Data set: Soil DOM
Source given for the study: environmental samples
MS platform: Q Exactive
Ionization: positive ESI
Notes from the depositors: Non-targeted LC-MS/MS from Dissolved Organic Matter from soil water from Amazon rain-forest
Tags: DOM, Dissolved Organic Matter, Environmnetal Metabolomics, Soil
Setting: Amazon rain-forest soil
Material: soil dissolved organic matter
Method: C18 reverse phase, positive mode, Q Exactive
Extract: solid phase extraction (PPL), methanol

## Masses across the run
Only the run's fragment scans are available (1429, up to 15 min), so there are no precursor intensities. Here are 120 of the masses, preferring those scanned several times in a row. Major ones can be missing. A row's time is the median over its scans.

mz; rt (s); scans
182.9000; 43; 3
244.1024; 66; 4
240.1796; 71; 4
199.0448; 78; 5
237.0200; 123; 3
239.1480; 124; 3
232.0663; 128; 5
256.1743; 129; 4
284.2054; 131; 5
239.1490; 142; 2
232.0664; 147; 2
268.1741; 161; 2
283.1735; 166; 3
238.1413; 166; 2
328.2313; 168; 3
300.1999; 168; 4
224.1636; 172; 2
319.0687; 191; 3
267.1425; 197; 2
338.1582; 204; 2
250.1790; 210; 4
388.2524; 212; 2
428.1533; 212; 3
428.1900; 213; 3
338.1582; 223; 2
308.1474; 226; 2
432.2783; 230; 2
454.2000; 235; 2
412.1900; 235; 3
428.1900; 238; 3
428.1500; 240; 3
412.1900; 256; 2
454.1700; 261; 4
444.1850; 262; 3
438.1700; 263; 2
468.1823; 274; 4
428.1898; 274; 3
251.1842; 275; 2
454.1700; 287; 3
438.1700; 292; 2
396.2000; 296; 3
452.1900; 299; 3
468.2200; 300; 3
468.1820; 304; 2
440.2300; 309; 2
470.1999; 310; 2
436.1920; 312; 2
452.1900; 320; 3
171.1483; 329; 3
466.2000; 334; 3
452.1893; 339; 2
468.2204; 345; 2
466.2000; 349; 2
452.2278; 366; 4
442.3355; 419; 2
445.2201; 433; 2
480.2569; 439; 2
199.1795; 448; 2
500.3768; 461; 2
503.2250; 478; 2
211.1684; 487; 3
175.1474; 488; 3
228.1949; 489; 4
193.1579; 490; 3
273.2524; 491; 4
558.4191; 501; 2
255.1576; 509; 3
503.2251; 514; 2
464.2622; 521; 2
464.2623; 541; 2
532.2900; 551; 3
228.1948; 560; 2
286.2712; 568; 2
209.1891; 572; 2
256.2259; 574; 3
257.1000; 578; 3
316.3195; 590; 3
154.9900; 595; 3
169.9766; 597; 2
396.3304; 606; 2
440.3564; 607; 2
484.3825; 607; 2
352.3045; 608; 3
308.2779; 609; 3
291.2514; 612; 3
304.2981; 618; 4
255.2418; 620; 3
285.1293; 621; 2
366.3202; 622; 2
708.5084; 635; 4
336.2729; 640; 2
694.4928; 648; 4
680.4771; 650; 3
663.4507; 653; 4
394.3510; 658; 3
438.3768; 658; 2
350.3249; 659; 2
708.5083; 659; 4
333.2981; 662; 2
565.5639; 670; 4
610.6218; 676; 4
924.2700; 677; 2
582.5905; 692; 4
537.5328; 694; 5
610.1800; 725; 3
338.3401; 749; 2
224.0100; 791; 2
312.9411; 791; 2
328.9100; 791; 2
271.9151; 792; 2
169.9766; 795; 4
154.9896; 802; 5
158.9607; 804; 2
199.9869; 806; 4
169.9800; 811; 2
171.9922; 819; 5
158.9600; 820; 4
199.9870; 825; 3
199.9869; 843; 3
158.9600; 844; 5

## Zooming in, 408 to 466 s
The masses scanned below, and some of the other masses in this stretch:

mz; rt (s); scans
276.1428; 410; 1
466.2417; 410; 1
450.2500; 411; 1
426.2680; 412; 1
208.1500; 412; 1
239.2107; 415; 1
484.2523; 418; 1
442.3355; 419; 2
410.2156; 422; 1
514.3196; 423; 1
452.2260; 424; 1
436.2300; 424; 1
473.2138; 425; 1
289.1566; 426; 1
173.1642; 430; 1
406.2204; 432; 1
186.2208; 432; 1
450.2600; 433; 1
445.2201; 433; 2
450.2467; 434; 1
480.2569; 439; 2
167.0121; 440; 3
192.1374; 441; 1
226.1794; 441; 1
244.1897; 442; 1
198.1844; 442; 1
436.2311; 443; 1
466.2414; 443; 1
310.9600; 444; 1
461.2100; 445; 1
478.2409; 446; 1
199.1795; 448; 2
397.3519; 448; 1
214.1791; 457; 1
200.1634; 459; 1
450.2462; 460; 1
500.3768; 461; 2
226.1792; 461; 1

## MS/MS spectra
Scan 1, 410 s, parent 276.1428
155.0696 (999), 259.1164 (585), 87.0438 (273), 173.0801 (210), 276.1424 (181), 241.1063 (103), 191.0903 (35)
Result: The ion is C12H22NO6+.
Annotated peaks:
276.1424: C12H22NO6+ precursor
259.1164: C12H19O6+ (loss of NH3)
241.1063: C12H17O5+ (loss of H2O + NH3)
173.0801: C8H13O4+
155.0696: C8H11O3+
87.0438: C4H7O2+

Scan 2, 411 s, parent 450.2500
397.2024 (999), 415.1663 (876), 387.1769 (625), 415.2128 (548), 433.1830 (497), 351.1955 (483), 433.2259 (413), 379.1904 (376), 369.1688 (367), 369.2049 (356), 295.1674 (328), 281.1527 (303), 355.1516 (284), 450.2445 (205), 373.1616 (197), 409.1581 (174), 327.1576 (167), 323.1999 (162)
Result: Losses from the precursor: H2O + NH3 to 415.2128.

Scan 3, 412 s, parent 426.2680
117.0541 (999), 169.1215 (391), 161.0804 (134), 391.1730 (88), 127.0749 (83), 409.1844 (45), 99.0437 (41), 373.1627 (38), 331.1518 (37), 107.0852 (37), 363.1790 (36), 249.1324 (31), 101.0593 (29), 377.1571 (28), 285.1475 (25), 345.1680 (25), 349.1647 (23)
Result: Ion C19H40NO9+, likely [M+NH4]+ of C19H36O9; structure open.
Annotated peaks:
169.1215: C10H17O2+
161.0804: C7H13O4+
127.0749: C7H11O2+
117.0541: C5H9O3+
99.0437: C5H7O2+

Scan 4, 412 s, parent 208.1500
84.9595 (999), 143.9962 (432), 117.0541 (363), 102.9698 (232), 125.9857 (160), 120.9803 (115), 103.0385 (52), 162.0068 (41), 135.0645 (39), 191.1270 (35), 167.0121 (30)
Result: Not annotated.

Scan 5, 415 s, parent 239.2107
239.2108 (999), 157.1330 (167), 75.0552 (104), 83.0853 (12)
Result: Ion C14H27N2O+, likely [M+H]+ of C14H26N2O; structure open.
Annotated peaks:
239.2108: C14H27N2O+ precursor
157.1330: C8H17N2O+ (loss of C6H10)
83.0853: C6H11+
75.0552: C2H7N2O+

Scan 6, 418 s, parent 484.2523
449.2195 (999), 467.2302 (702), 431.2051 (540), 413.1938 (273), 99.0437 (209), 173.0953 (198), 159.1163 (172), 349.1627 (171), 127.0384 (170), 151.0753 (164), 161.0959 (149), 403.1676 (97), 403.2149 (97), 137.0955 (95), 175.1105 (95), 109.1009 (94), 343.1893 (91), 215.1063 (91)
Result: Ion formula probably C24H38NO9+.
Annotated peaks:
431.2051: C24H31O7+ (loss of 2 H2O + NH3)
413.1938: C24H29O6+
349.1627: C19H25O6+
343.1893: C21H27O4+
215.1063: C14H15O2+
175.1105: C12H15O+
173.0953: C12H13O+
161.0959: C11H13O+
159.1163: C12H15+
151.0753: C9H11O2+
137.0955: C9H13O+
127.0384: C6H7O3+
109.1009: C8H13+
99.0437: C5H7O2+

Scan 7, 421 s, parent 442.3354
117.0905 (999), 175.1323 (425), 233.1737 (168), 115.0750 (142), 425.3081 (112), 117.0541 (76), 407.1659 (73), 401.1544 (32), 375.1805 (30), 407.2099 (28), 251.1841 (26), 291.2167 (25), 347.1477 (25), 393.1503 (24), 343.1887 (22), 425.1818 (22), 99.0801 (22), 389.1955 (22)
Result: [M+NH4]+ of C21H44O8, probably PPG (7), CC(O)COC(C)COC(C)COC(C)COC(C)COC(C)COC(C)CO. Class: Organooxygen compounds.
Chance of each structure for C21H44O8 [M+NH4]+:
PPG (7), CC(O)COC(C)COC(C)COC(C)COC(C)COC(C)COC(C)CO (0.73)
CC(O)COCC(C)OCC(C)OCC(C)OCC(C)OCC(C)OCC(C)O (0.04)
something else (0.23)
Annotated peaks:
425.3081: C21H45O8+ (loss of NH3)
233.1737: C12H25O4+
175.1323: C9H19O3+
117.0905: C6H13O2+
117.0541: C5H9O3+
115.0750: C6H11O2+

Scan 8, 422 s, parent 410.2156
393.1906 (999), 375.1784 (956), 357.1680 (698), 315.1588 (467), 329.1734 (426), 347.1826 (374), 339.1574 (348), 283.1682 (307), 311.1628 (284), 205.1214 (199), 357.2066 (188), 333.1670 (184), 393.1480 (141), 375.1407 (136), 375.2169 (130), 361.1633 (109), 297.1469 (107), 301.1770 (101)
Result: Ion C21H32NO7+, likely [M+NH4]+ of C21H28O7; structure open.
Annotated peaks:
393.1906: C21H29O7+ (loss of NH3)
375.1784: C21H27O6+ (loss of H2O + NH3)
361.1633: C20H25O6+
357.1680: C21H25O5+ (loss of 2 H2O + NH3)
347.1826: C20H27O5+ (loss of CH5NO2)
339.1574: C21H23O4+
333.1670: C19H25O5+ (loss of C2H7NO2)
329.1734: C20H25O4+
315.1588: C19H23O4+
311.1628: C20H23O3+
297.1469: C19H21O3+
283.1682: C19H23O2+
205.1214: C13H17O2+

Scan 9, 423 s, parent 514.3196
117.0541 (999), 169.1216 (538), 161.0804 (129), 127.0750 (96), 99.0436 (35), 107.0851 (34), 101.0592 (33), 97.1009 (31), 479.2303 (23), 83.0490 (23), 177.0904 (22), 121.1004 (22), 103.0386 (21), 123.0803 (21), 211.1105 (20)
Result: Ion C23H48NO11+, likely [M+NH4]+ of C23H44O11; structure open.
Annotated peaks:
169.1216: C10H17O2+
161.0804: C7H13O4+
127.0750: C7H11O2+
117.0541: C5H9O3+

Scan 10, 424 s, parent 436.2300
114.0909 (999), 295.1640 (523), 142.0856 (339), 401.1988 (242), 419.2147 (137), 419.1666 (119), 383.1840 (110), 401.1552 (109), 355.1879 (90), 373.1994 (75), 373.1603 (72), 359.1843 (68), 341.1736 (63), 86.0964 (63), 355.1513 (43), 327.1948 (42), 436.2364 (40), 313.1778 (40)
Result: Ion formula probably C23H34NO7+. This scan alone may not settle the call.
Annotated peaks:
383.1840: C23H27O5+ (loss of 2 H2O + NH3)
373.1994: C22H29O5+ (loss of CH5NO2)
359.1843: C21H27O5+ (loss of C2H7NO2)
355.1879: C22H27O4+
355.1513: C21H23O5+
341.1736: C21H25O4+
327.1948: C21H27O3+

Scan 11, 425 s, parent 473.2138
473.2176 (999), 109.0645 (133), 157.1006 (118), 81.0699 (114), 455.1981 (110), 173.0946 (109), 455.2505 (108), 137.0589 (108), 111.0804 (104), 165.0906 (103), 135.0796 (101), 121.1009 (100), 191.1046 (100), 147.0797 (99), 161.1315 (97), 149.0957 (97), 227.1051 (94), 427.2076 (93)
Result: Ion formula probably C26H33O8+. This scan alone may not settle the call.
Annotated peaks:
473.2176: C26H33O8+ precursor
227.1051: C15H15O2+
173.0946: C12H13O+
165.0906: C10H13O2+
161.1315: C12H17+
157.1006: C12H13+
149.0957: C10H13O+
147.0797: C10H11O+
137.0589: C8H9O2+
135.0796: C9H11O+
121.1009: C9H13+
111.0804: C7H11O+
109.0645: C7H9O+
81.0699: C6H9+

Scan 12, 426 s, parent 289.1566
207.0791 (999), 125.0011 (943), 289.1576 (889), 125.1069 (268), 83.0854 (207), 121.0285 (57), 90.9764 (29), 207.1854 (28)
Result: Ion formula probably C13H25N2O3S+.
Chance of each structure for C13H24N2O3S [M+H]+:
(cyclohexylamino)-cyclohexyliminomethanesulfonic acid, O=S(=O)(O)C(=NC1CCCCC1)NC1CCCCC1 (0.46)
something else (0.54)
Annotated peaks:
289.1576: C13H25N2O3S+ precursor
207.0791: C7H15N2O3S+ (loss of C6H10)
125.1069: C7H13N2+
121.0285: C7H5O2+
83.0854: C6H11+

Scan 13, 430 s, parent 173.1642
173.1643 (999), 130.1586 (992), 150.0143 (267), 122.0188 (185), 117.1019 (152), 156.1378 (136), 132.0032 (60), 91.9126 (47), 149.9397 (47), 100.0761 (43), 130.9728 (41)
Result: [M+H]+ of C9H20N2O; best candidate, uncertain: 1,1-dibutylurea, CCCCN(CCCC)C(N)=O. Class: Organic carbonic acids and derivatives.
Chance of each structure for C9H20N2O [M+H]+:
1,1-dibutylurea, CCCCN(CCCC)C(N)=O (0.53)
something else (0.47)
Annotated peaks:
173.1643: C9H21N2O+ precursor
156.1378: C9H18NO+ (loss of NH3)
130.1586: C8H20N+ (loss of HNCO)
117.1019: C5H13N2O+ (loss of C4H8)
100.0761: C5H10NO+ (loss of C4H11N)

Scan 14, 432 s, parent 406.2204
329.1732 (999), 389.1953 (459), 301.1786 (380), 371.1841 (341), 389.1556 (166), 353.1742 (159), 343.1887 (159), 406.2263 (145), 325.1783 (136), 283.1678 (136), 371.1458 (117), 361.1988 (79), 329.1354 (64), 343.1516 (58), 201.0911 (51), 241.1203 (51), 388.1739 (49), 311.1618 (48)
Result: Ion C22H32NO6+, likely [M+NH4]+ of C22H28O6; structure open.
Annotated peaks:
389.1953: C22H29O6+ (loss of NH3)
371.1841: C22H27O5+ (loss of H2O + NH3)
361.1988: C21H29O5+ (loss of CH3NO)
353.1742: C22H25O4+ (loss of 2 H2O + NH3)
343.1887: C21H27O4+ (loss of CH5NO2)
343.1516: C20H23O5+
329.1732: C20H25O4+ (loss of C2H7NO2)
325.1783: C21H25O3+
311.1618: C20H23O3+
301.1786: C19H25O3+
283.1678: C19H23O2+
241.1203: C16H17O2+
201.0911: C13H13O2+

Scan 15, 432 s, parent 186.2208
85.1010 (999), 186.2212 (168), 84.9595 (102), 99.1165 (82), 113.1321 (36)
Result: The ion is C12H28N+. Class: Organonitrogen compounds.
Annotated peaks:
186.2212: C12H28N+ precursor
99.1165: C7H15+ (loss of C5H13N)
85.1010: C6H13+

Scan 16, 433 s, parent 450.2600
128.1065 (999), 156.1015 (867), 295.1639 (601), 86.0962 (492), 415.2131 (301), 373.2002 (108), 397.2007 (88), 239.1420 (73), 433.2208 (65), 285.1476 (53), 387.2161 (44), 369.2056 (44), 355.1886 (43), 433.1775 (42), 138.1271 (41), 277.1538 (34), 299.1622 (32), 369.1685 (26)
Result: By mass alone: 156.1015 C8H14NO2+, 128.1065 C7H14NO+, 86.0962 C5H12N+.

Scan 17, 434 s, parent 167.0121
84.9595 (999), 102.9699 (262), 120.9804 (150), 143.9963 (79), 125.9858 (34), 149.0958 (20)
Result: Likely inorganic or metal-containing ion.

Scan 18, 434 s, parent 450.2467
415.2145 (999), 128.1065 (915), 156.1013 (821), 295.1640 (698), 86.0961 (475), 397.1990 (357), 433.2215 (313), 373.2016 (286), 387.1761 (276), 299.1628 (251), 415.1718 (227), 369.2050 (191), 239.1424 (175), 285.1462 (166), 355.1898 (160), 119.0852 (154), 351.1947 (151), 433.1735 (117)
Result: Ion formula probably C24H36NO7+.
Annotated peaks:
433.2215: C24H33O7+ (loss of NH3)
397.1990: C24H29O5+ (loss of 2 H2O + NH3)
369.2050: C23H29O4+
355.1898: C22H27O4+
351.1947: C23H27O3+
299.1628: C19H23O3+
285.1462: C18H21O3+
239.1424: C17H19O+
156.1013: C8H14NO2+
119.0852: C9H11+

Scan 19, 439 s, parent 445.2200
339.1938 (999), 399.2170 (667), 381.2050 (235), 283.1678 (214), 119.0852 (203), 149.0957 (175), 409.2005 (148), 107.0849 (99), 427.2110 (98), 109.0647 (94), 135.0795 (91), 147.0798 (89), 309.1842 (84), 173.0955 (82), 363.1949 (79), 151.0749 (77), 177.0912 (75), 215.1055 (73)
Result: Ion C25H33O7+, likely [M+H]+ of C25H32O7; structure open.
Annotated peaks:
427.2110: C25H31O6+ (loss of H2O)
409.2005: C25H29O5+ (loss of 2 H2O)
381.2050: C24H29O4+ (loss of CH2O2 + H2O)
363.1949: C24H27O3+
339.1938: C22H27O3+
309.1842: C21H25O2+
283.1678: C19H23O2+
215.1055: C14H15O2+
177.0912: C11H13O2+
173.0955: C12H13O+
151.0749: C9H11O2+
149.0957: C10H13O+
147.0798: C10H11O+
135.0795: C9H11O+
119.0852: C9H11+
109.0647: C7H9O+
107.0849: C8H11+

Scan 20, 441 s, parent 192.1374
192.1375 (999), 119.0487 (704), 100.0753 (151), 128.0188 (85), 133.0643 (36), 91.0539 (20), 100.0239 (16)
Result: [M+H]+ of C12H17NO: DEET, CCN(CC)C(=O)c1cccc(C)c1, or an isomer much like it. Class: Benzene and substituted derivatives.
Chance of each structure for C12H17NO [M+H]+:
DEET, CCN(CC)C(=O)c1cccc(C)c1 (0.46)
something else (0.54)
Annotated peaks:
192.1375: C12H18NO+ precursor
133.0643: C9H9O+ (loss of C3H9N)
119.0487: C8H7O+ (loss of C4H11N)
100.0753: C5H10NO+ (loss of C7H8)

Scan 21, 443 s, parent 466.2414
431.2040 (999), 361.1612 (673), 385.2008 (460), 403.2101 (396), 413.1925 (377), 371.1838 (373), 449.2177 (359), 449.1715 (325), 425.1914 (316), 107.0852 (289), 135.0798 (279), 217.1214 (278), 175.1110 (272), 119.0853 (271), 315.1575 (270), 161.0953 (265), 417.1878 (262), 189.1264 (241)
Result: Ion C24H36NO8+, likely [M+NH4]+ of C24H32O8; structure open.
Annotated peaks:
431.2040: C24H31O7+ (loss of H2O + NH3)
417.1878: C23H29O7+
413.1925: C24H29O6+ (loss of 2 H2O + NH3)
403.2101: C23H31O6+ (loss of CH5NO2)
385.2008: C23H29O5+
371.1838: C22H27O5+
315.1575: C19H23O4+
217.1214: C14H17O2+
189.1264: C13H17O+
175.1110: C12H15O+
161.0953: C11H13O+
135.0798: C9H11O+
119.0853: C9H11+
107.0852: C8H11+

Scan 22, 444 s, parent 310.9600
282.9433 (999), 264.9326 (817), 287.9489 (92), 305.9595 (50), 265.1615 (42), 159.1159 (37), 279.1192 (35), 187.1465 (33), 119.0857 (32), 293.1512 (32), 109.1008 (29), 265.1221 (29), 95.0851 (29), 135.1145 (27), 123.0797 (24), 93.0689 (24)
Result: Likely inorganic or metal-containing ion.

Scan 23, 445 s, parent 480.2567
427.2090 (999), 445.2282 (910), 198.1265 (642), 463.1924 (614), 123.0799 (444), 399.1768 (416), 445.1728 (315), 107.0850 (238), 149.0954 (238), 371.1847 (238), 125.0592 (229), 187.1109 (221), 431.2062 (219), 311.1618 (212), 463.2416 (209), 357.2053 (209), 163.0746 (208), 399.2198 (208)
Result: The ion is C25H38NO8+.
Annotated peaks:
431.2062: C24H31O7+
427.2090: C25H31O6+ (loss of 2 H2O + NH3)
371.1847: C22H27O5+
357.2053: C22H29O4+
198.1265: C14H16N+
187.1109: C13H15O+
163.0746: C10H11O2+
149.0954: C10H13O+
125.0592: C7H9O2+
123.0799: C8H11O+
107.0850: C8H11+

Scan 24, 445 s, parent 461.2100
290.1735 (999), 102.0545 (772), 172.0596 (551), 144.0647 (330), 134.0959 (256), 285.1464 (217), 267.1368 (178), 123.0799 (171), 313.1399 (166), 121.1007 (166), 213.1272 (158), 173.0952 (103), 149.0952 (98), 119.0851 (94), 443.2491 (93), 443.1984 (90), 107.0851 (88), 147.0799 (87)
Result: By mass alone: 149.0952 C10H13O+, 144.0647 C6H10NO3+, 134.0959 C9H12N+, 123.0799 C8H11O+, 121.1007 C9H13+, 119.0851 C9H11+, 107.0851 C8H11+, 102.0545 C4H8NO2+. Candidate ion formulas, none certain: C20H33N2O10+, score 0.41.

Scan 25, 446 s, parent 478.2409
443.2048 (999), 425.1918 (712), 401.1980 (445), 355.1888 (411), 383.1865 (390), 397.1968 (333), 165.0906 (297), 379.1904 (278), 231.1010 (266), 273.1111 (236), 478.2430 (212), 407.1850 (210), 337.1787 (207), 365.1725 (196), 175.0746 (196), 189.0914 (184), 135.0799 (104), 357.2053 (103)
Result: Ion C25H36NO8+, likely [M+NH4]+ of C25H32O8; structure open.
Annotated peaks:
478.2430: C25H36NO8+ precursor
443.2048: C25H31O7+ (loss of H2O + NH3)
407.1850: C25H27O5+
365.1725: C23H25O4+
357.2053: C22H29O4+
355.1888: C22H27O4+
337.1787: C22H25O3+
273.1111: C16H17O4+
231.1010: C14H15O3+
175.0746: C11H11O2+
165.0906: C10H13O2+
135.0799: C9H11O+

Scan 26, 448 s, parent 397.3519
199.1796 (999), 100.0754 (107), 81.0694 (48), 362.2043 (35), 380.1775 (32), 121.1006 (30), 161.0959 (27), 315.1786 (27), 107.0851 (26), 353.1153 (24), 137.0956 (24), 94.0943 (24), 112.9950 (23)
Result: Possibly a dimer of the ion at 199.1796. Candidate ion formulas, none certain: C22H45N4O2+, score 0.65. If right, neutral C22H44N4O2, [M+H]+. Assuming C22H45N4O2+: fragment formulas: 199.1796 C11H23N2O+, 100.0754 C5H10NO+, 81.0694 C6H9+.

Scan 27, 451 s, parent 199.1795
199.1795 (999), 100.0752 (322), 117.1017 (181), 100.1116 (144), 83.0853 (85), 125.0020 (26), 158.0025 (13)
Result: Ion C11H23N2O+, likely [M+H]+ of C11H22N2O; structure open.
Annotated peaks:
199.1795: C11H23N2O+ precursor
117.1017: C5H13N2O+ (loss of C6H10)
100.1116: C6H14N+ (loss of C5H9NO)
100.0752: C5H10NO+ (loss of C6H13N)
83.0853: C6H11+

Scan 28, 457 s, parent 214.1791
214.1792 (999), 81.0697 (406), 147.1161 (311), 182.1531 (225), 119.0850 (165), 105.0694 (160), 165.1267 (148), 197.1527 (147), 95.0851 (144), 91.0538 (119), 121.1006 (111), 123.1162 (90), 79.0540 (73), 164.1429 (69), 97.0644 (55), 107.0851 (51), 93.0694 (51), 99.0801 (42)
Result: The ion is C12H24NO2+.
Annotated peaks:
214.1792: C12H24NO2+ precursor
197.1527: C12H21O2+ (loss of NH3)
182.1531: C11H20NO+ (loss of CH4O)
165.1267: C11H17O+
164.1429: C11H18N+
147.1161: C11H15+
123.1162: C9H15+ (loss of C3H9NO2)
121.1006: C9H13+
119.0850: C9H11+
107.0851: C8H11+
105.0694: C8H9+
99.0801: C6H11O+
97.0644: C6H9O+
95.0851: C7H11+
93.0694: C7H9+
91.0538: C7H7+
81.0697: C6H9+
79.0540: C6H7+

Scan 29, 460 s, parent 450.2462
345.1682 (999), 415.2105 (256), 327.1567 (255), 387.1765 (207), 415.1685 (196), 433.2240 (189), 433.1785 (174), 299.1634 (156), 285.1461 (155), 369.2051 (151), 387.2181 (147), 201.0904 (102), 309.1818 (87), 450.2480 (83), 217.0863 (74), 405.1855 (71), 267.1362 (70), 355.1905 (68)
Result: Ion formula probably C24H36NO7+.
Annotated peaks:
450.2480: C24H36NO7+ precursor
415.2105: C24H31O6+ (loss of H2O + NH3)
369.2051: C23H29O4+
345.1682: C20H25O5+
299.1634: C19H23O3+
201.0904: C13H13O2+

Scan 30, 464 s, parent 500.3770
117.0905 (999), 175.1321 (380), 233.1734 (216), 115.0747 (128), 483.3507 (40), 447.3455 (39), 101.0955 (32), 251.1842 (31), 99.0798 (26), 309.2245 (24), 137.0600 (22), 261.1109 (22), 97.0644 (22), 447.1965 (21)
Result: [M+NH4]+ of C24H50O9, probably PPG (8), CC(O)COC(C)COC(C)COC(C)COC(C)COC(C)COC(C)COC(C)CO. Class: Organooxygen compounds.
Chance of each structure for C24H50O9 [M+NH4]+:
PPG (8), CC(O)COC(C)COC(C)COC(C)COC(C)COC(C)COC(C)COC(C)CO (0.77)
OCCCOCCCOCCCOCCCOCCCOCCCOCCCOCCCO (0.05)
CC(O)COC(C)COC(C)COC(C)COCC(C)OCC(C)OCC(C)OCC(C)O (0.04)
something else (0.14)
Annotated peaks:
483.3507: C24H51O9+ (loss of NH3)
233.1734: C12H25O4+
175.1321: C9H19O3+
117.0905: C6H13O2+
115.0747: C6H11O2+

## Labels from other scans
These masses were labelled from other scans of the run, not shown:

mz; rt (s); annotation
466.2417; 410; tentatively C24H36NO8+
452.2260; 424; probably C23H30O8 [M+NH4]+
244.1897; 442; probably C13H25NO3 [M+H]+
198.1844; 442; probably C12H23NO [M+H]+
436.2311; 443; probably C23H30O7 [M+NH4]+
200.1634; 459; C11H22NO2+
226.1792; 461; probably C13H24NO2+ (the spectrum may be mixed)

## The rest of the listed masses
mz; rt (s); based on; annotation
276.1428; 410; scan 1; C12H22NO6+
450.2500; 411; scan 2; unassigned
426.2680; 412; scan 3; probably C19H36O9 [M+NH4]+
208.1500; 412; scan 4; unassigned
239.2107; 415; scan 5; probably C14H26N2O [M+H]+
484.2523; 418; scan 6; tentatively C24H38NO9+
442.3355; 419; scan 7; likely PPG (7), C21H44O8 [M+NH4]+, usually a lab contaminant
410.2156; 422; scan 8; probably C21H28O7 [M+NH4]+
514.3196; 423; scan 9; probably C23H44O11 [M+NH4]+
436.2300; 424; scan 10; tentatively C23H34NO7+
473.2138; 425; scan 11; tentatively C26H33O8+
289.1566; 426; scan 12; tentatively C13H25N2O3S+
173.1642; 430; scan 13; tentatively 1,1-dibutylurea, C9H20N2O [M+H]+
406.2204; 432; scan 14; probably C22H28O6 [M+NH4]+
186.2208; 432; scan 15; C12H28N+
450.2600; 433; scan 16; unassigned
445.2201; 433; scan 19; probably C25H32O7 [M+H]+
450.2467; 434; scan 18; tentatively C24H36NO7+
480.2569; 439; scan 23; C25H38NO8+
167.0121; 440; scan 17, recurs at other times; probably an inorganic or metal-containing ion (perhaps background, or a peak's tail)
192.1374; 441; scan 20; DEET or an isomer, C12H17NO [M+H]+
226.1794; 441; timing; probably [M+H-H2O]+ of the molecule that gives 244.1897 (C13H25NO3)
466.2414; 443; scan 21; probably C24H32O8 [M+NH4]+
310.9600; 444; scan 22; probably an inorganic or metal-containing ion
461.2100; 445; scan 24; unassigned
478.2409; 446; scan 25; probably C25H32O8 [M+NH4]+
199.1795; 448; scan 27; probably C11H22N2O [M+H]+
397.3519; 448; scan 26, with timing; probably [2M+H]+ of the molecule that gives 199.1795 (C11H22N2O)
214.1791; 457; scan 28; C12H24NO2+
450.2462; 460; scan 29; tentatively C24H36NO7+
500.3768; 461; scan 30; likely PPG (8), C24H50O9 [M+NH4]+, usually a lab contaminant

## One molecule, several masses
- At 442 s, 2 masses probably come from one molecule, C13H25NO3: 244.1897 [M+H]+ and 226.1794 [M+H-H2O]+.
- At 448 s, 2 masses probably come from one molecule, C11H22N2O: 199.1795 [M+H]+ and 397.3519 [2M+H]+.